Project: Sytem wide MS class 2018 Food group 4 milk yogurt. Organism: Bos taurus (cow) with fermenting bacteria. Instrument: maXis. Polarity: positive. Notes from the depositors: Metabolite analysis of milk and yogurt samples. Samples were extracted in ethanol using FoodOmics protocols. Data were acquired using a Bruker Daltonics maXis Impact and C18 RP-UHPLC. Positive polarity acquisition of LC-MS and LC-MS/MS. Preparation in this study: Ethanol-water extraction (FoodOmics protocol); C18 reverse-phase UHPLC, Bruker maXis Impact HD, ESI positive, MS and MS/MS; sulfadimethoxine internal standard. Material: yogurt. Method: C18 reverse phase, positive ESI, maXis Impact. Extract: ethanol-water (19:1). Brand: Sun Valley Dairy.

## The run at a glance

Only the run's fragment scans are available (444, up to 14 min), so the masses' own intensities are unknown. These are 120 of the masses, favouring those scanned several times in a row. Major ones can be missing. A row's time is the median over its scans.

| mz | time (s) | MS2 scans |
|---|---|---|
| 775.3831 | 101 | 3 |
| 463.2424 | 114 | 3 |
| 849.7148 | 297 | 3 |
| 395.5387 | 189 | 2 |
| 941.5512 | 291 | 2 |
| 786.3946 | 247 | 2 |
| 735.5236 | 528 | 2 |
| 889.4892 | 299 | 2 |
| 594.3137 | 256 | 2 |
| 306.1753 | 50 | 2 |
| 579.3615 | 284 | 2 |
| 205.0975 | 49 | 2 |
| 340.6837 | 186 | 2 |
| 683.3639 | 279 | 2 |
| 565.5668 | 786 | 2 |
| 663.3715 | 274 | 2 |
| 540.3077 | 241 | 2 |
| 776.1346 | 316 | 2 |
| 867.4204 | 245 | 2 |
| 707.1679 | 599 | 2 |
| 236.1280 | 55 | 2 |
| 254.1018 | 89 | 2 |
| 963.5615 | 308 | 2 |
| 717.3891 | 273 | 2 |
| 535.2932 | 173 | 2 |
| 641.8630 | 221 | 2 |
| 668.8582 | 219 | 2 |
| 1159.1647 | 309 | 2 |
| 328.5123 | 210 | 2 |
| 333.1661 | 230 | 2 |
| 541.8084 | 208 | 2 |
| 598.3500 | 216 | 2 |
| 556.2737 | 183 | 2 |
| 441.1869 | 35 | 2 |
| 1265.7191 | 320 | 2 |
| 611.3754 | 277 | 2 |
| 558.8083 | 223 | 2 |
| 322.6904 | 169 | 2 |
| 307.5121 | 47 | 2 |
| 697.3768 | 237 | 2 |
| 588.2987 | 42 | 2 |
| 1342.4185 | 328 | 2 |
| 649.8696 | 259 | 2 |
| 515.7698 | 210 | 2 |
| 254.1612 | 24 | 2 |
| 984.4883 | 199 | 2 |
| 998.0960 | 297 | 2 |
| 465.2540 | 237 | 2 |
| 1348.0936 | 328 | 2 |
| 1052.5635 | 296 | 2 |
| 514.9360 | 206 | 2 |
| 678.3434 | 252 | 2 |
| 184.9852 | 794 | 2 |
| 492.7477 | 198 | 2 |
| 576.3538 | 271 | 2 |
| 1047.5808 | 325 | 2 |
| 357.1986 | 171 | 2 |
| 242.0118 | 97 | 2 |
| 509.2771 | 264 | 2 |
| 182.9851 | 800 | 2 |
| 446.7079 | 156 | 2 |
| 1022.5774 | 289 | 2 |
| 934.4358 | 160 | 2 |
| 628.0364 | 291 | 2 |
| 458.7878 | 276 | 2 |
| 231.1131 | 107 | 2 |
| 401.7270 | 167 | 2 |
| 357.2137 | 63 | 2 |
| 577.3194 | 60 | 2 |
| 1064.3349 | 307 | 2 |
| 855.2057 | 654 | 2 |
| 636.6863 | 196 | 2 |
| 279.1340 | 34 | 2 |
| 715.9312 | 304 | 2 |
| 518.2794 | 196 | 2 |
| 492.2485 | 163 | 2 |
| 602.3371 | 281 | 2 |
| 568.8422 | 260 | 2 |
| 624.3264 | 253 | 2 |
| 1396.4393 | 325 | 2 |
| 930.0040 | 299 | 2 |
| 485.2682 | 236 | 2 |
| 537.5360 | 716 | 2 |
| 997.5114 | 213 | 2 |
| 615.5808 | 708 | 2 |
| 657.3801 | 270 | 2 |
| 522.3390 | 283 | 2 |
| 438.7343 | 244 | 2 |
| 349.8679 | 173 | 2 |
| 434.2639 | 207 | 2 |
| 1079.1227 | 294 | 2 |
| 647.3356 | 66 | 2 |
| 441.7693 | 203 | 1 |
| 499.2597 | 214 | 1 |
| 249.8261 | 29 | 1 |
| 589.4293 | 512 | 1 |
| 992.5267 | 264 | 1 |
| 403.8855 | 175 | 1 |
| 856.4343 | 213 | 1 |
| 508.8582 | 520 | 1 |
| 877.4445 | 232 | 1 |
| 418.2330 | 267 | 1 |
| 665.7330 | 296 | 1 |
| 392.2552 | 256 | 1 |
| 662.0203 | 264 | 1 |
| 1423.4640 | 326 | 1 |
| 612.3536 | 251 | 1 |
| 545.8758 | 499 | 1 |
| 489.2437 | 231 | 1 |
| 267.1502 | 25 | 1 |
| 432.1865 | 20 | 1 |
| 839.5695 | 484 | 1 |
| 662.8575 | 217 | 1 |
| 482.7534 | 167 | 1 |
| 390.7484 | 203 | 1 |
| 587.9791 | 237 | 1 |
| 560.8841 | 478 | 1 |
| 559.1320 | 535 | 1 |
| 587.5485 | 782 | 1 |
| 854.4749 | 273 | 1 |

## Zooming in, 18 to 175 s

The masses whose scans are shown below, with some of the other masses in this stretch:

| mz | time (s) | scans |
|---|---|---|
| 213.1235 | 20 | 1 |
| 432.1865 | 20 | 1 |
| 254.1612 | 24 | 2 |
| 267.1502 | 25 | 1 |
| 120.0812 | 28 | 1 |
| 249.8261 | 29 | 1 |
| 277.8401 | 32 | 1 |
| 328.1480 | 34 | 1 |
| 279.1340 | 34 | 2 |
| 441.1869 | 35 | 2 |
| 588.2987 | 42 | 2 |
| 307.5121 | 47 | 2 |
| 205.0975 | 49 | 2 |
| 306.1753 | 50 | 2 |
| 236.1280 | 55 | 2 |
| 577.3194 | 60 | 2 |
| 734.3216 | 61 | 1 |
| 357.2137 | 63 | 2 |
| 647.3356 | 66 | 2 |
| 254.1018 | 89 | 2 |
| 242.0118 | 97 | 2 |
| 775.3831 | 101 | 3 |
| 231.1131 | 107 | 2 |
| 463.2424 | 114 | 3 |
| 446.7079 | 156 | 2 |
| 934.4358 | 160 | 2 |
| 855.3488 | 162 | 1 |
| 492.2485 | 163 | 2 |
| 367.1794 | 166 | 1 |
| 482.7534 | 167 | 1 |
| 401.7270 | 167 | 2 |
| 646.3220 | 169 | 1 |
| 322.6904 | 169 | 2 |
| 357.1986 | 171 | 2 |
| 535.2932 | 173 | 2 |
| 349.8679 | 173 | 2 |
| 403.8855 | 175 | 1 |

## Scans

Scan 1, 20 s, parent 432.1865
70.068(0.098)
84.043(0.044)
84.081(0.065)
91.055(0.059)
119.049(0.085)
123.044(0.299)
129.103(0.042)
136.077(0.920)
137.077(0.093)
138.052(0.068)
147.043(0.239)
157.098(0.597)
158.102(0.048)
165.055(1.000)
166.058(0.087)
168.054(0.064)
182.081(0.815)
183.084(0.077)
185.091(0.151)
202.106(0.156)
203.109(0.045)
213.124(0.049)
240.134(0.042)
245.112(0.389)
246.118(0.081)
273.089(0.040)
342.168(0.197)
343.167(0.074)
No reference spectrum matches. Formula: undetermined. Low-mass fragments fit 157.098 C7H13N2O2+, 136.077 C8H10NO+, 91.055 C7H7+, 84.081 C5H10N+. Commonly read as 136.077 (tyrosine immonium), though other structures fit.

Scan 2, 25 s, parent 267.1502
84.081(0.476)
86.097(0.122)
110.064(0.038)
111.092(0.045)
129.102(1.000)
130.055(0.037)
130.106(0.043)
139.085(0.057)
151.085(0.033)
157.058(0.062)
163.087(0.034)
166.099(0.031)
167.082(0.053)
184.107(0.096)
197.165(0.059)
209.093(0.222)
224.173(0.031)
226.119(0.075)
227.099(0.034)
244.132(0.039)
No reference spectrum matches. Formula candidates: C17H19N2O+, score 0.35. Low-mass fragments fit 86.097 C5H12N+, 84.081 C5H10N+. Commonly read as 84.081 (lysine or pipecolate immonium), though other structures fit.

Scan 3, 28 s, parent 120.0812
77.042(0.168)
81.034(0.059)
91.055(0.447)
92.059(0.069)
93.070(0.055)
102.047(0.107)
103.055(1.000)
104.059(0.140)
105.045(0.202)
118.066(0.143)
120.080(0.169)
Ion formula C8H10N+; adduct and structure open.
Peak assignments: 120.080: C8H10N+ (precursor); 103.055: C8H7+ (loss of NH3); 102.047: C8H6+•; 93.070: C7H9+ (loss of HCN); 91.055: C7H7+ (loss of CH3N)

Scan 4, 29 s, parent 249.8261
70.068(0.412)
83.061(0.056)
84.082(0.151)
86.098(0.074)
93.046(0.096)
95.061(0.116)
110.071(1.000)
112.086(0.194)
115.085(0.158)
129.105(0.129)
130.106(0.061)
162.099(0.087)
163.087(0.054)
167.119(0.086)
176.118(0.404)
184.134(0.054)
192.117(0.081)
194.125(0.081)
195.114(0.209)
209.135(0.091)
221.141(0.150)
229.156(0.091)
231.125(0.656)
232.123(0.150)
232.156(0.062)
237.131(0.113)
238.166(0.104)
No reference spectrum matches. Formula: undetermined.

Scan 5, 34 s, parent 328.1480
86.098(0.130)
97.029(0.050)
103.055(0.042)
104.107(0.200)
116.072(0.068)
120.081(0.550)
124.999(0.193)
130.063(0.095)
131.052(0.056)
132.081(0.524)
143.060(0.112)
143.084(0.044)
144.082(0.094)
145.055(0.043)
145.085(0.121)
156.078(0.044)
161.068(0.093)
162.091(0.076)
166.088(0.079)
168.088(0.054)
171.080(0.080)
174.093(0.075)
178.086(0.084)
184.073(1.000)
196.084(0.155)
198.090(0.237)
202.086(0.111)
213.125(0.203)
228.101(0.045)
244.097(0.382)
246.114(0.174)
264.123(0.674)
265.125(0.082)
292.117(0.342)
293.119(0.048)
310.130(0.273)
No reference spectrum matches. Formula: undetermined. Low-mass fragments fit 144.082 C10H10N+, 143.060 C9H7N2+, 132.081 C9H10N+, 120.081 C8H10N+, 104.107 C5H14NO+. Commonly read as 120.081 (phenylalanine immonium), 104.107 (choline), though other structures fit.

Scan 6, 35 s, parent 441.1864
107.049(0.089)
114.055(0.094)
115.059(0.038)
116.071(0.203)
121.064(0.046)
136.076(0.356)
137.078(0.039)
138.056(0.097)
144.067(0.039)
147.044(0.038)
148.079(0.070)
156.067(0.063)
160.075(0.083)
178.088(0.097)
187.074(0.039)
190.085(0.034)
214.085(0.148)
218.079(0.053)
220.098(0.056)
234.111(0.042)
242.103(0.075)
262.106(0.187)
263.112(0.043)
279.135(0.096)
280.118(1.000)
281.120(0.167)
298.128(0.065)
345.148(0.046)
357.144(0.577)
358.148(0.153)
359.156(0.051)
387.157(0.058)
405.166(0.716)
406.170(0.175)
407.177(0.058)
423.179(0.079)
C20H29N2O9+; most likely C20H28N2O9 as [M+H]+. No structure assigned. Likely class: Carboxylic acids and derivatives.
Peak assignments: 423.179: C20H27N2O8+ (loss of H2O); 405.166: C20H25N2O7+ (loss of 2 H2O); 387.157: C20H23N2O6+ (loss of 3 H2O); 357.144: C19H21N2O5+; 280.118: C14H18NO5+ (loss of C6H11NO4); 279.135: C14H19N2O4+ (loss of C6H10O5); 242.103: C11H16NO5+ (loss of C9H13NO4); 220.098: C12H14NO3+; 178.088: C10H12NO2+; 160.075: C10H10NO+; 156.067: C7H10NO3+; 138.056: C7H8NO2+; 136.076: C8H10NO+; 121.064: C8H9O+; 116.071: C5H10NO2+; 114.055: C5H8NO2+; 107.049: C7H7O+
Candidates for C20H28N2O9 [M+H]+, with the chance of each: O=C(CNC(Cc1ccc(O)cc1)C(=O)N1CCCC1C(=O)O)C(O)C(O)C(O)CO (in silico) (0.07); O=C(O)C1CCCN1C(=O)C(Cc1ccc(O)cc1)NCC1(O)OC(CO)C(O)C1O (in silico) (0.06); not listed (0.87)

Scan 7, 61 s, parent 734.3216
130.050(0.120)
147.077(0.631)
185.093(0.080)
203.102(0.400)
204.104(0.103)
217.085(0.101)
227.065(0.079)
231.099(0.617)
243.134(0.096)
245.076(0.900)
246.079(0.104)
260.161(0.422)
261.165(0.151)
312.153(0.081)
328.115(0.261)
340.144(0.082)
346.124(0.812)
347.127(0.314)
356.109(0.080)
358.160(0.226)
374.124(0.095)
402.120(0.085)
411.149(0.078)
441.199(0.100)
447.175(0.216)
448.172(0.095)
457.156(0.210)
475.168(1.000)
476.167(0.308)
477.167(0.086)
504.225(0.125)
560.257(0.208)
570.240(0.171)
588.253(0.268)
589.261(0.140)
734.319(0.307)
C29H48N7O15+; most likely C29H47N7O15 as [M+H]+. No structure assigned.
Peak assignments: 734.319: C29H48N7O15+ (precursor); 588.253: C24H38N5O12+ (loss of C5H10N2O3); 448.172: C21H26N3O8+; 447.175: C17H27N4O10+; 374.124: C19H20NO7+; 312.153: C9H22N5O7+; 260.161: C11H22N3O4+; 243.134: C11H19N2O4+; 217.085: C11H11N3O2+•; 185.093: C8H13N2O3+; 147.077: C5H11N2O3+; 130.050: C5H8NO3+

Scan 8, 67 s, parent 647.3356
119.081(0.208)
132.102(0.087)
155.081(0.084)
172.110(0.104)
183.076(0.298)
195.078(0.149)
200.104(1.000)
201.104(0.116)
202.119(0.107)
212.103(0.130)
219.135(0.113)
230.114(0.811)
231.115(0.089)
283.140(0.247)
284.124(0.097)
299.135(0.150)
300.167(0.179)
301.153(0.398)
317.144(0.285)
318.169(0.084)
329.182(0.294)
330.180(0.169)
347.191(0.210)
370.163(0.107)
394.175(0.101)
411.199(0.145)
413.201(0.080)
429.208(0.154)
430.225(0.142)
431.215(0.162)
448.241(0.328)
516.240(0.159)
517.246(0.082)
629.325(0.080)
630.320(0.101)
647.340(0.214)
C26H47N8O11+; most likely C26H46N8O11 as [M+H]+. No structure assigned. Likely class: Carboxylic acids and derivatives.
Peak assignments: 647.340: C26H47N8O11+ (precursor); 629.325: C26H45N8O10+ (loss of H2O); 448.241: C18H34N5O8+ (loss of C8H13N3O3); 431.215: C18H31N4O8+; 413.201: C13H29N6O9+; 394.175: C17H24N5O6+; 347.191: C12H25N7O5+•; 317.144: C11H25O10+; 230.114: C9H16N3O4+; 202.119: C8H16N3O3+; 201.104: C12H13N2O+; 200.104: C8H14N3O3+; 195.078: C9H11N2O3+; 183.076: C6H9N5O2+•; 132.102: C6H14NO2+; 119.081: C4H11N2O2+
Candidates for C26H46N8O11 [M+H]+, with the chance of each: CC(C)CC(NC(=O)C(CO)NC(=O)C(CCC(N)=O)NC(=O)C(NC(=O)C(CCC(N)=O)NC(=O)C(C)N)C(C)O)C(=O)O (in silico) (0.19); not listed (0.81)

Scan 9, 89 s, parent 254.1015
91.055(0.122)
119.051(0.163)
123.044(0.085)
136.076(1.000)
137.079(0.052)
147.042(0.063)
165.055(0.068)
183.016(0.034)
Tentatively N-Lactoyl-tyrosine (N-Lac-Tyr), CC(O)C(=O)NC(Cc1ccc(O)cc1)C(=O)O (C12H15NO5, [M+H]+). Likely class: Carboxylic acids and derivatives.
Peak assignments: 165.055: C9H9O3+ (loss of C3H7NO2); 136.076: C8H10NO+ (loss of C4H6O4); 123.044: C7H7O2+ (loss of C5H9NO3); 91.055: C7H7+ (loss of C5H9NO5)
Candidates for C12H15NO5 [M+H]+, with the chance of each: N-Lactoyl-tyrosine (N-Lac-Tyr), CC(O)C(=O)NC(Cc1ccc(O)cc1)C(=O)O (0.67); not listed (0.33)

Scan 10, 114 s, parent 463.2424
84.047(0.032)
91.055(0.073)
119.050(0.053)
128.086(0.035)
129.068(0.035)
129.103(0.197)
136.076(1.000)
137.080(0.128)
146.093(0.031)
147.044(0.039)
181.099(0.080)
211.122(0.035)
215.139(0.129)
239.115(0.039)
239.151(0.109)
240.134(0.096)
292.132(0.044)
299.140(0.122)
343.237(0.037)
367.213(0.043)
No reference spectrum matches. Formula: undetermined. Low-mass fragments fit 129.103 C6H13N2O+, 91.055 C7H7+.

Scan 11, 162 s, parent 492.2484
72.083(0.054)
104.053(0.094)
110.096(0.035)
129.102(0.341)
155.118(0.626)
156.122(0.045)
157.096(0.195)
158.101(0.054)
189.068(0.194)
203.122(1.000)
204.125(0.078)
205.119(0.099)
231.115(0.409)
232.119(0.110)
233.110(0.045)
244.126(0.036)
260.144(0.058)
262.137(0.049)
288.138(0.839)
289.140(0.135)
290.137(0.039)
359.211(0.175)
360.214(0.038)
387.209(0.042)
C20H38N5O7S+; most likely C20H37N5O7S as [M+H]+. No structure assigned. Likely class: Polypeptides.
Peak assignments: 359.211: C16H31N4O3S+ (loss of C4H7NO4); 288.138: C12H22N3O3S+; 205.119: C8H17N2O4+; 203.122: C9H19N2OS+; 155.118: C8H15N2O+; 129.102: C6H13N2O+; 104.053: C4H10NS+
Candidates for C20H37N5O7S [M+H]+, with the chance of each: CSCCC(NC(=O)C(N)C(C)C)C(=O)NCC(=O)NC(C(=O)NC(CO)C(=O)O)C(C)C (in silico) (0.15); not listed (0.85)

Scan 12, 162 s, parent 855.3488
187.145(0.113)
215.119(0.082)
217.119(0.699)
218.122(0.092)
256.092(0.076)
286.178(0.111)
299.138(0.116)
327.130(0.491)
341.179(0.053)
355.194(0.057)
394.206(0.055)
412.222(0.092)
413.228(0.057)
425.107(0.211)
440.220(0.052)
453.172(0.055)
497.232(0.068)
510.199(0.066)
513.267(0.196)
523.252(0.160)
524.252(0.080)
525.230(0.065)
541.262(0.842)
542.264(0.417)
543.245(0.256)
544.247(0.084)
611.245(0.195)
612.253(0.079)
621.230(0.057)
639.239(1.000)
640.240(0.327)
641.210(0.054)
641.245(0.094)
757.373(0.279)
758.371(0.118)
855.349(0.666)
Tentative composition C32H56N8O17P+.
Peak assignments: 855.349: C32H56N8O17P+ (precursor); 757.373: C32H53N8O13+ (loss of H3PO4); 187.145: C9H19N2O2+

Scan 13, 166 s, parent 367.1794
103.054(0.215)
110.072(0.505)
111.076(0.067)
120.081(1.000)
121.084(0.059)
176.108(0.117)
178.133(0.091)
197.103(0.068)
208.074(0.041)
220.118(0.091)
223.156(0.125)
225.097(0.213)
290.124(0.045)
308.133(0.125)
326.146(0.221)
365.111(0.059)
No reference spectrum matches. Formula: undetermined. Low-mass fragments fit 120.081 C8H10N+, 110.072 C5H8N3+, 103.054 C8H7+. Commonly read as 120.081 (phenylalanine immonium), 110.072 (histidine immonium), though other structures fit.

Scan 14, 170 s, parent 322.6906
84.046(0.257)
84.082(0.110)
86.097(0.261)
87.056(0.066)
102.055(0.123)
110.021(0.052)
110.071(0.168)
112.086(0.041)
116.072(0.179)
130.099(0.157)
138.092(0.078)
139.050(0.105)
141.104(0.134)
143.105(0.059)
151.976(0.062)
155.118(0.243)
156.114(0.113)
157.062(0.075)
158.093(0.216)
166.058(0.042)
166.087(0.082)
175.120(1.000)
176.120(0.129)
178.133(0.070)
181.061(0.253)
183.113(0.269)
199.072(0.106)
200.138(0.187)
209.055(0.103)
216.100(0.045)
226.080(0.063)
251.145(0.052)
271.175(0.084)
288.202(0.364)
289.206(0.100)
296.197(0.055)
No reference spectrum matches. Formula: undetermined. Low-mass fragments fit 110.071 C5H8N3+, 102.055 C4H8NO2+, 87.056 C3H7N2O+, 86.097 C5H12N+, 84.082 C5H10N+. Commonly read as 110.071 (histidine immonium), 86.097 (leucine or isoleucine immonium), though other structures fit.

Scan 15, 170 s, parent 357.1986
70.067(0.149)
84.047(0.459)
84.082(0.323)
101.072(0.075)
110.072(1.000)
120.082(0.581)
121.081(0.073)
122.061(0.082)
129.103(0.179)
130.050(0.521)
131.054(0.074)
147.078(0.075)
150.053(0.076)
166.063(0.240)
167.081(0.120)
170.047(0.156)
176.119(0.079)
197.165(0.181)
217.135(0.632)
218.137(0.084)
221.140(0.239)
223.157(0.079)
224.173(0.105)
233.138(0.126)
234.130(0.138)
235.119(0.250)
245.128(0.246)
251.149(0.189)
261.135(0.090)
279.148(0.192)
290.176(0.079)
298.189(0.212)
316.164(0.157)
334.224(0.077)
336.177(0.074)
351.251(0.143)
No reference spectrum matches. Formula: undetermined. Low-mass fragments fit 130.050 C5H8NO3+, 129.103 C6H13N2O+, 122.061 C7H8NO+, 120.082 C8H10N+. Commonly read as 120.082 (phenylalanine immonium), though other structures fit.

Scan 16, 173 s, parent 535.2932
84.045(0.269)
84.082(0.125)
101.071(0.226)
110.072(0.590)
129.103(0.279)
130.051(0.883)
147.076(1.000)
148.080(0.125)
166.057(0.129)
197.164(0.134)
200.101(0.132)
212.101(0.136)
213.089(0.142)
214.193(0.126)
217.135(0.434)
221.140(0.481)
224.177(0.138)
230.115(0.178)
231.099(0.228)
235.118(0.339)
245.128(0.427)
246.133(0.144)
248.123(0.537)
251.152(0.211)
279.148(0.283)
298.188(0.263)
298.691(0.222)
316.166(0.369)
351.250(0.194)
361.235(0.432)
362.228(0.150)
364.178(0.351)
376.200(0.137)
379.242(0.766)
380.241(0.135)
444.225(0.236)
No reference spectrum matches. Formula: undetermined. Low-mass fragments fit 147.076 C5H11N2O3+, 130.051 C5H8NO3+, 129.103 C6H13N2O+, 110.072 C5H8N3+, 101.071 C4H9N2O+, 84.082 C5H10N+, 84.045 C4H6NO+. Commonly read as 110.072 (histidine immonium), 84.045 (glutamate or glutamine fragment), though other structures fit.

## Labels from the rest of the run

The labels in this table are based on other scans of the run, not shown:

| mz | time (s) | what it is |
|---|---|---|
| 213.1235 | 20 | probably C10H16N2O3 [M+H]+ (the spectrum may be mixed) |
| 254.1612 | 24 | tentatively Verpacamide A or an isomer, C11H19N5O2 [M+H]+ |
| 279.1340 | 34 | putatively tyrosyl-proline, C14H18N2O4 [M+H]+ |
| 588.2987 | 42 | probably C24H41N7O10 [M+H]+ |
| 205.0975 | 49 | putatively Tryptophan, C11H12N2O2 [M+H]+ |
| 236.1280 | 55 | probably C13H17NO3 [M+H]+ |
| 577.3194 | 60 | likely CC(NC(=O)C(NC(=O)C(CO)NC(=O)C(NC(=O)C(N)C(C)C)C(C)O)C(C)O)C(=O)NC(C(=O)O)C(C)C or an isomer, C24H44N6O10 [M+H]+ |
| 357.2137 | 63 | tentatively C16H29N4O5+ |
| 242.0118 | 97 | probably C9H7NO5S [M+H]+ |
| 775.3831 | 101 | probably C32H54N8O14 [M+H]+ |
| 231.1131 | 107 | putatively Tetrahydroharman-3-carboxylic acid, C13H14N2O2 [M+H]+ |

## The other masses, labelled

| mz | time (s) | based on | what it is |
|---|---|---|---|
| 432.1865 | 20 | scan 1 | unknown |
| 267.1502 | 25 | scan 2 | unknown |
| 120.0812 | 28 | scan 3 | C8H10N+ |
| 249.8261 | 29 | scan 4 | unknown |
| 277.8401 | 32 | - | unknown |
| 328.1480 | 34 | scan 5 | unknown |
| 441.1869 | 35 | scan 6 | probably C20H28N2O9 [M+H]+ |
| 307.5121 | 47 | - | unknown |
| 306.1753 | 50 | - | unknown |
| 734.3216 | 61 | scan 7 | probably C29H47N7O15 [M+H]+ |
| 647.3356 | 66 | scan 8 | probably C26H46N8O11 [M+H]+ |
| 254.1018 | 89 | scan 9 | tentatively N-Lactoyl-tyrosine (N-Lac-Tyr), C12H15NO5 [M+H]+ |
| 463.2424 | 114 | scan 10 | unknown |
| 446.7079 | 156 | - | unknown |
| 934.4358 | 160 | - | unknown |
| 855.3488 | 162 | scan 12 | tentatively C32H56N8O17P+ |
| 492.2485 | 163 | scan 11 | probably C20H37N5O7S [M+H]+ |
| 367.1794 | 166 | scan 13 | unknown |
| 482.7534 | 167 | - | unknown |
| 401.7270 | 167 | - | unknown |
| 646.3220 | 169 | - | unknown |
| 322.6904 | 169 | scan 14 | unknown |
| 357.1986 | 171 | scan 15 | unknown |
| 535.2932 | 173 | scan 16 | unknown |
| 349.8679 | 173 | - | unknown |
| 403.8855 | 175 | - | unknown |